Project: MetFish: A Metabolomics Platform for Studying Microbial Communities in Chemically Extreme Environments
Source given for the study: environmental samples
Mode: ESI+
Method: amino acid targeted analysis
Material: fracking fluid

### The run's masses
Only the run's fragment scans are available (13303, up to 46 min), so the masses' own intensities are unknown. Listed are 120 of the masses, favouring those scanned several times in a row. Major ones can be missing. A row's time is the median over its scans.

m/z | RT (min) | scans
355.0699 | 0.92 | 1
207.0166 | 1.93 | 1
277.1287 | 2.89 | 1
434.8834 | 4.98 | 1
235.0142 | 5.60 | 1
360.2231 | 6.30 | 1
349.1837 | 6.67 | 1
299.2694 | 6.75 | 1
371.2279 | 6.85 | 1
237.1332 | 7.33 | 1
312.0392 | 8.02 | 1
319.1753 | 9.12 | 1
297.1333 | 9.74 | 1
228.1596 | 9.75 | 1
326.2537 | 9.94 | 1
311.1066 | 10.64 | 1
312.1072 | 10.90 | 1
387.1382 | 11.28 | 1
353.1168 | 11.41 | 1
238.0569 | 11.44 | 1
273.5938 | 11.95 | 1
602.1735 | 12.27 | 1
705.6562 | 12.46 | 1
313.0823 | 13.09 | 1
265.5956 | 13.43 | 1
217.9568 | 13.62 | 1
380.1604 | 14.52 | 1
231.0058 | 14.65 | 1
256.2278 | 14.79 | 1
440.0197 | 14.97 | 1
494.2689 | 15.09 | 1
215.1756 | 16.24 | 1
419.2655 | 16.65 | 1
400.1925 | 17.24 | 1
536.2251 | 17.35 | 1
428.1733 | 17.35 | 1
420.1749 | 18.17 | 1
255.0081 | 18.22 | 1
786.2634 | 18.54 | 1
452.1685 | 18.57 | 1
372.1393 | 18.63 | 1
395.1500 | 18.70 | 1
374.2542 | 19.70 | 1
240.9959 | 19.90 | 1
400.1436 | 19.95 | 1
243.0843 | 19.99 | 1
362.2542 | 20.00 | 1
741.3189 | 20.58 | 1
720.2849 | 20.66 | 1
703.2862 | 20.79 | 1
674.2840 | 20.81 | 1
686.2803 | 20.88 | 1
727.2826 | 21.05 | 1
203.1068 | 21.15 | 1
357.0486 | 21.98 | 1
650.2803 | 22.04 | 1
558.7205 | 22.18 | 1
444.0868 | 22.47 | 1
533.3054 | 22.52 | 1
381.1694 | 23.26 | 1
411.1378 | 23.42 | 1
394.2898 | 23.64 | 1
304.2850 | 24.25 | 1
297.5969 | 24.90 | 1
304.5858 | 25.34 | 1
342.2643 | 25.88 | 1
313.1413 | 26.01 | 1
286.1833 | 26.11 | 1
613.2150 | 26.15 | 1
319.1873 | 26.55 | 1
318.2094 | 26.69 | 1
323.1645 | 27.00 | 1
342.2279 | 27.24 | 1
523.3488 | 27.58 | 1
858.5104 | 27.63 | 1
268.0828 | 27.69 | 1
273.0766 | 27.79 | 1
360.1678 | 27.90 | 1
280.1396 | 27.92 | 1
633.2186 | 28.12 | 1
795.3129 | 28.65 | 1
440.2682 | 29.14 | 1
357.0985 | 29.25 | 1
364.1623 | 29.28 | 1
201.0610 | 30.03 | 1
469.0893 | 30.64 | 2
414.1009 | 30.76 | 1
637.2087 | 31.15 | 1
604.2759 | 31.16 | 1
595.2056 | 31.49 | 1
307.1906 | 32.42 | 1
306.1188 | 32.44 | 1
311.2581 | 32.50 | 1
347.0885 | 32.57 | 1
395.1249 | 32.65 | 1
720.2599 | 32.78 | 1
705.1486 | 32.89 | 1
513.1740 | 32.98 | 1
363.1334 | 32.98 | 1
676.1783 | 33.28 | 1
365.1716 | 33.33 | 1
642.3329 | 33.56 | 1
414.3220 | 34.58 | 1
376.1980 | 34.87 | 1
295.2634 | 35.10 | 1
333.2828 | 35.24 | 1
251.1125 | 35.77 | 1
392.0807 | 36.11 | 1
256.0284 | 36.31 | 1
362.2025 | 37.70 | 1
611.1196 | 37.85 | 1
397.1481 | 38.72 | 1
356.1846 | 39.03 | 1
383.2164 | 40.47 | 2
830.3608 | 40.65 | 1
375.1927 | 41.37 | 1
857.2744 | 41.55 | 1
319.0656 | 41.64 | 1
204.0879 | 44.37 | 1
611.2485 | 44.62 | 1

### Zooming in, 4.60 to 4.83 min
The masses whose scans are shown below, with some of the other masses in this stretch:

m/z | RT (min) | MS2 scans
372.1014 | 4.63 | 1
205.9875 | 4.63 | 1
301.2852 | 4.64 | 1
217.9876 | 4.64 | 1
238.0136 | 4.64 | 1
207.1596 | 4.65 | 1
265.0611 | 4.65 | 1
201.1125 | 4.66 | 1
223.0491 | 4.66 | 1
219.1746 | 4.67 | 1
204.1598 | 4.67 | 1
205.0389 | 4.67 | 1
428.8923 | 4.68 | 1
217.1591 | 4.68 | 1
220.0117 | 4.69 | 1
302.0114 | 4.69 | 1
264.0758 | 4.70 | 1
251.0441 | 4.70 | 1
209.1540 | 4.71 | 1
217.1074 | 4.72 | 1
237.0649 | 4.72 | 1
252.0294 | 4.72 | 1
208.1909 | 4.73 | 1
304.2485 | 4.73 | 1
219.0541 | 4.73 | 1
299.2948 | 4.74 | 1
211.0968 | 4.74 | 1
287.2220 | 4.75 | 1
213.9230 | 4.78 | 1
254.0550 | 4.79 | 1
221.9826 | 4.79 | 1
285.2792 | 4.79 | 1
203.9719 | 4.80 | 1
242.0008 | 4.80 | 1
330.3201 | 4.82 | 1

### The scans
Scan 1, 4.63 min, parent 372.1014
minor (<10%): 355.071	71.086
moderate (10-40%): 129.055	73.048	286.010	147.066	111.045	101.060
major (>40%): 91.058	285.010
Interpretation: Reads as metal adduct ion. Estimated probability 0.96.

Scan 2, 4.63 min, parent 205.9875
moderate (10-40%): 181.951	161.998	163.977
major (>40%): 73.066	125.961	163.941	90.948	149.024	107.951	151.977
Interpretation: Reads as inorganic or metal-containing ion. Estimated probability 0.80.

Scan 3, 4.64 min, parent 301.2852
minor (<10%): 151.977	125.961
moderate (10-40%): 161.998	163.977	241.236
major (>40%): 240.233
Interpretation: Ranked ion formulas (unconfirmed): C17H37N2O2+, score 0.22. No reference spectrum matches.

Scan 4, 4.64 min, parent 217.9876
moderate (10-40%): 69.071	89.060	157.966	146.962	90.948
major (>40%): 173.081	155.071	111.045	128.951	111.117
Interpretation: Losses from the precursor: C2H4O2 to 157.966. No formula scored well. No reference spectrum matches.

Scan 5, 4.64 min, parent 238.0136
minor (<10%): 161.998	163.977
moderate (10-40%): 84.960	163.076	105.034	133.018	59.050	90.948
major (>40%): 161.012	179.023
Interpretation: Probably not a sample metabolite as such: calcium adduct ion, CaC8H7N4ONa+. Estimated probability 0.55.

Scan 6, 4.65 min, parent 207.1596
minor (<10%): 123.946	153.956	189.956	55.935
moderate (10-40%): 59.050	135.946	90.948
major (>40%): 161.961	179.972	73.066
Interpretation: Likely formula C10H22O4 ([M+H]+, ion C10H23O4+). Some main peaks are unassigned, so the spectrum may be mixed.

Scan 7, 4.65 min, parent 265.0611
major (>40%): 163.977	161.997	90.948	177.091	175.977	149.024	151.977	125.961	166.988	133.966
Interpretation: Probably not a sample metabolite as such: iron adduct ion, FeC8H19NO5+. Estimated probability 0.87.

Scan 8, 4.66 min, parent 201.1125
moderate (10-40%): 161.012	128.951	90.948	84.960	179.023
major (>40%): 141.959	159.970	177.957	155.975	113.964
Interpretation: Ion formula probably C10H17O4+. Some main peaks are unassigned, so the spectrum may be mixed.

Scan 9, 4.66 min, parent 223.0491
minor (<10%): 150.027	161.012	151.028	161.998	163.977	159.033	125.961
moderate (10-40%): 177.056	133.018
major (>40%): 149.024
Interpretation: Probably not a sample metabolite as such: calcium adduct ion, CaC7H14NO3Na+. Estimated probability 0.59.

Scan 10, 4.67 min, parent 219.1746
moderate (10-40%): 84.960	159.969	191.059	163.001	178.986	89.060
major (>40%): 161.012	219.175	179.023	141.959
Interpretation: Ion formula probably C15H23O+. This spectrum alone may not be enough to confirm it. Some main peaks are unassigned, so the spectrum may be mixed.

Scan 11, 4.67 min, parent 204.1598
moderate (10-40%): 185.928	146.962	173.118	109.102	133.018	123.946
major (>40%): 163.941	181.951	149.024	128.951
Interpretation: Likely formula C10H18O3 ([M+NH4]+, ion C10H22NO3+). Some main peaks are unassigned, so the spectrum may be mixed.

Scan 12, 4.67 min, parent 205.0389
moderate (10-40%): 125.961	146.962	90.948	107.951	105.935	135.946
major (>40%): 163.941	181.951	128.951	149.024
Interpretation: Reads as inorganic or metal-containing ion. Estimated probability 0.80.

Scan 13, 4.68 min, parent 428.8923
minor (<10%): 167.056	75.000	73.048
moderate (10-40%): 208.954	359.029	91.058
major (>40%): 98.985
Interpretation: Tentatively Tris(1,3-dichloro-2-propyl) phosphate, O=P(OC(CCl)CCl)(OC(CCl)CCl)OC(CCl)CCl (C9H15Cl6O4P, [M+H]+).

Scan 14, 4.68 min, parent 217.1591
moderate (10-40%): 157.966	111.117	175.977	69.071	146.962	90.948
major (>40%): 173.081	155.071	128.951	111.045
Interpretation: Ion formula probably C15H21O+. Some main peaks are unassigned, so the spectrum may be mixed.

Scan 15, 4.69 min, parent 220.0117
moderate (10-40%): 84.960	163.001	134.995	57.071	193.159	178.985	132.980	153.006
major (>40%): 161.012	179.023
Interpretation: Probably not a sample metabolite as such: calcium adduct ion, CaC3H8N4O5+. Estimated probability 0.59.

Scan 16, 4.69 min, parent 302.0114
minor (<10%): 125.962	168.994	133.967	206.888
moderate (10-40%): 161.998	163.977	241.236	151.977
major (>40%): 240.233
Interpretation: Probably not a sample metabolite as such: iron adduct ion, FeC13H12NO4+. Estimated probability 0.62.

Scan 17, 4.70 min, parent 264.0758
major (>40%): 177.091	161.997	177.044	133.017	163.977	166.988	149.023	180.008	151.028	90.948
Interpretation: No formula scored well. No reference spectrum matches.

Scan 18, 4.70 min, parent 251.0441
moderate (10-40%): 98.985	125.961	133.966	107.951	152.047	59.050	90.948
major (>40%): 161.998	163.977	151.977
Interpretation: Reads as inorganic or metal-containing ion. Estimated probability 0.80.

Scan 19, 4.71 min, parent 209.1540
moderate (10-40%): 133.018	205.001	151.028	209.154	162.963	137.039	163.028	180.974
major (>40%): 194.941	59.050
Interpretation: Likely formula C13H20O2 ([M+H]+, ion C13H21O2+). Some main peaks are unassigned, so the spectrum may be mixed.

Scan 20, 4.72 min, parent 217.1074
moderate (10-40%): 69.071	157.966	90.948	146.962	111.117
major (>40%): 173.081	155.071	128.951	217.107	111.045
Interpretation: Ion formula probably C10H17O5+. Estimated probability 0.79.
Peak formulas, by exact mass: 217.107: precursor; 173.081: C8H13O4+ (C2H4O lost); 155.071: C8H11O3+ (C2H6O2 lost); 111.117: C8H15+ (C2H2O5 lost); 111.045: C6H7O2+ (C4H10O3 lost); 69.071: C5H9+ (C5H8O5 lost)

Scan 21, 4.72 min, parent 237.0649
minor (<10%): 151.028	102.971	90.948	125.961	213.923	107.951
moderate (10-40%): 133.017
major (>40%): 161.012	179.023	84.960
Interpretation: Probably not a sample metabolite as such: calcium adduct ion, CaC7H17O6+. Estimated probability 0.95.

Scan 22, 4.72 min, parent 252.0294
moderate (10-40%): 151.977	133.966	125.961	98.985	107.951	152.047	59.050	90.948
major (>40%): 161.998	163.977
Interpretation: Reads as inorganic or metal-containing ion. Estimated probability 0.80.

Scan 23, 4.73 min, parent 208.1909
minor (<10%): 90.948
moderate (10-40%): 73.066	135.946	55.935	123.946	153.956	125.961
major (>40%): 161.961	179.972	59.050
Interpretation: Likely formula C10H22O3 ([M+NH4]+, ion C10H26NO3+). Some main peaks are unassigned, so the spectrum may be mixed.

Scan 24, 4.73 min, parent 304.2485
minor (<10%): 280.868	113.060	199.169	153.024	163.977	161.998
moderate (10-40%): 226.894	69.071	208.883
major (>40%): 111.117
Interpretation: Likely formula C16H30O4 ([M+NH4]+, ion C16H34NO4+). Estimated probability 0.98.
Peak formulas, by exact mass: 113.060: C6H9O2+; 111.117: C8H15+ (C8H19NO4 lost); 69.071: C5H9+

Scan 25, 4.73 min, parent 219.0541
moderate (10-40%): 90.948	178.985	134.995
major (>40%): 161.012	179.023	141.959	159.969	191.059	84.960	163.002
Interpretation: Reads as metal adduct ion. Estimated probability 0.53.

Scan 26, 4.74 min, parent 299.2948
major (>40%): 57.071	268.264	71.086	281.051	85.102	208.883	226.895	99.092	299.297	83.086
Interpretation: Small ions: 99.092 C5H11N2+, 85.102 C6H13+, 83.086 C6H11+, 71.086 C5H11+, 57.071 C4H9+. No formula scored well. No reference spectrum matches.

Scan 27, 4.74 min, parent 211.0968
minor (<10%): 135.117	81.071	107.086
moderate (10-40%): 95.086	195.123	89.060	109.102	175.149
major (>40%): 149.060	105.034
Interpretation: Likely 2-(2-Hydroxyethoxy)ethyl benzoate, O=C(OCCOCCO)c1ccccc1 (C11H14O4, [M+H]+). Estimated probability 0.71. Likely class: Benzene and substituted derivatives.
Peak formulas, by exact mass: 149.060: C9H9O2+ (C2H6O2 lost); 109.102: C8H13+ (C3H2O4 lost); 107.086: C8H11+ (C3H4O4 lost); 105.034: C7H5O+ benzoyl; 95.086: C7H11+ (C4H4O4 lost); 89.060: C4H9O2+ (C7H6O2 lost); 81.071: C6H9+ (C5H6O4 lost)
Structure candidates for C11H14O4 [M+H]+, most likely first: 2-(2-Hydroxyethoxy)ethyl benzoate, O=C(OCCOCCO)c1ccccc1 (71%); other (29%)

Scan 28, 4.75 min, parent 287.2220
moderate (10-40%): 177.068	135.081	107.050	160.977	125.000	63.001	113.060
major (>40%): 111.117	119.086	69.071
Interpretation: Likely formula C16H30O4 ([M+H]+, ion C16H31O4+). Estimated probability 0.78.
Peak formulas, by exact mass: 135.081: C9H11O+; 119.086: C9H11+; 113.060: C6H9O2+ (C10H22O2 lost); 111.117: C8H15+ (C8H16O4 lost); 107.050: C7H7O+; 69.071: C5H9+

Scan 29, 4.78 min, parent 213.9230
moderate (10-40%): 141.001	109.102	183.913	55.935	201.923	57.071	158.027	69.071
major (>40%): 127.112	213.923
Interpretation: Losses from the precursor: CH2O to 183.913. No formula scored well. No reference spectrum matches.

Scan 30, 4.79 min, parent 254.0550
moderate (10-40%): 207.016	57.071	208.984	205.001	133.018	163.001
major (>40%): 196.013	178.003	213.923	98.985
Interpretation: No formula scored well. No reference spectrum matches.

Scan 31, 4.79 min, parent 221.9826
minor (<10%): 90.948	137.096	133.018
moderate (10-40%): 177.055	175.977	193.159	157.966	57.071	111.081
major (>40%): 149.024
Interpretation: Losses from the precursor: CH2O2 to 175.977, CH2O2 + H2O to 157.966. No formula scored well. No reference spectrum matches.

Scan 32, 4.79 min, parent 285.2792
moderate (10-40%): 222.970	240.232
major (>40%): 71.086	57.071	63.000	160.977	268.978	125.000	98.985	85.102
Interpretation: Small ions: 85.102 C6H13+, 71.086 C5H11+, 57.071 C4H9+. No formula scored well. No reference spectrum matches.

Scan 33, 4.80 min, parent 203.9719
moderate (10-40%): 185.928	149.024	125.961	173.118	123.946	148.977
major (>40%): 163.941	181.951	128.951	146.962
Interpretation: Probably not a sample metabolite as such: iron adduct ion, FeC5H8O5+. Estimated probability 0.92.

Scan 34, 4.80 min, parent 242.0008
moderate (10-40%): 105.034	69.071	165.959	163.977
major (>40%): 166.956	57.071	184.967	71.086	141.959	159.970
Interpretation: No formula scored well. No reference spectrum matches.

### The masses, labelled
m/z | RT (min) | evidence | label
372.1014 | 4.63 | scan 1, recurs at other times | probably a metal adduct ion (perhaps background, or a peak's tail)
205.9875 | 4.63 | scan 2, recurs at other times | probably an inorganic or metal-containing ion (perhaps background, or a peak's tail)
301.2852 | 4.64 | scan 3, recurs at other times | unknown (perhaps background, or a peak's tail)
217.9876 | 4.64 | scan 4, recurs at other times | unknown (perhaps background, or a peak's tail)
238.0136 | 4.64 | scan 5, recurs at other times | probably a calcium adduct ion (perhaps background, or a peak's tail)
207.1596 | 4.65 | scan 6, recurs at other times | probably C10H22O4 [M+H]+ (the spectrum may be mixed) (perhaps background, or a peak's tail)
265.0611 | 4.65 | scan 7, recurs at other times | probably an iron adduct ion (perhaps background, or a peak's tail)
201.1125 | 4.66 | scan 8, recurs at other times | tentatively C10H17O4+ (the spectrum may be mixed) (perhaps background, or a peak's tail)
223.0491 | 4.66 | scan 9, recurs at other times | probably a calcium adduct ion (perhaps background, or a peak's tail)
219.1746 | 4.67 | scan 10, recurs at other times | tentatively C15H23O+ (the spectrum may be mixed) (perhaps background, or a peak's tail)
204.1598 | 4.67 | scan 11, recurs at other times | probably C10H18O3 [M+NH4]+ (the spectrum may be mixed) (perhaps background, or a peak's tail)
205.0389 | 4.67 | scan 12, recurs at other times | probably an inorganic or metal-containing ion (perhaps background, or a peak's tail)
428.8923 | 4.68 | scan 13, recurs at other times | tentatively Tris(1,3-dichloro-2-propyl) phosphate, C9H15Cl6O4P [M+H]+, usually a lab contaminant (perhaps background, or a peak's tail)
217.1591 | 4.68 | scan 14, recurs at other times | tentatively C15H21O+ (the spectrum may be mixed) (perhaps background, or a peak's tail)
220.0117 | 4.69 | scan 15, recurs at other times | probably a calcium adduct ion (perhaps background, or a peak's tail)
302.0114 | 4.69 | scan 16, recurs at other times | probably an iron adduct ion (perhaps background, or a peak's tail)
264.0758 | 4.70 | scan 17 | unknown
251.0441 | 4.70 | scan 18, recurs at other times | probably an inorganic or metal-containing ion (perhaps background, or a peak's tail)
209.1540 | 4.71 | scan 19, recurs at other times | probably C13H20O2 [M+H]+ (the spectrum may be mixed) (perhaps background, or a peak's tail)
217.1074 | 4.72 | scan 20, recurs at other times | tentatively C10H17O5+ (perhaps background, or a peak's tail)
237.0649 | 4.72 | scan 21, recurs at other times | probably a calcium adduct ion (perhaps background, or a peak's tail)
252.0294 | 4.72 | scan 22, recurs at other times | probably an inorganic or metal-containing ion (perhaps background, or a peak's tail)
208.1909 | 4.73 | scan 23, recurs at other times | probably C10H22O3 [M+NH4]+ (the spectrum may be mixed) (perhaps background, or a peak's tail)
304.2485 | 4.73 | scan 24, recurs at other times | probably C16H30O4 [M+NH4]+ (perhaps background, or a peak's tail)
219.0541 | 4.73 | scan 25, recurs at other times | probably a metal adduct ion (perhaps background, or a peak's tail)
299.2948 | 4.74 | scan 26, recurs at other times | unknown (perhaps background, or a peak's tail)
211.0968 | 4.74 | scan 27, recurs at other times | likely 2-(2-Hydroxyethoxy)ethyl benzoate, C11H14O4 [M+H]+, usually a lab contaminant (perhaps background, or a peak's tail)
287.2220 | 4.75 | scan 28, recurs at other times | probably C16H30O4 [M+H]+ (perhaps background, or a peak's tail)
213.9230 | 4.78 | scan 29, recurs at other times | unknown (perhaps background, or a peak's tail)
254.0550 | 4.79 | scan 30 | unknown
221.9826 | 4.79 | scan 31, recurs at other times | unknown (perhaps background, or a peak's tail)
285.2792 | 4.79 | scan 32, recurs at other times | unknown (perhaps background, or a peak's tail)
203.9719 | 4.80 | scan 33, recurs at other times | probably an iron adduct ion (perhaps background, or a peak's tail)
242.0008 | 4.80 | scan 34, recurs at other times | unknown (perhaps background, or a peak's tail)
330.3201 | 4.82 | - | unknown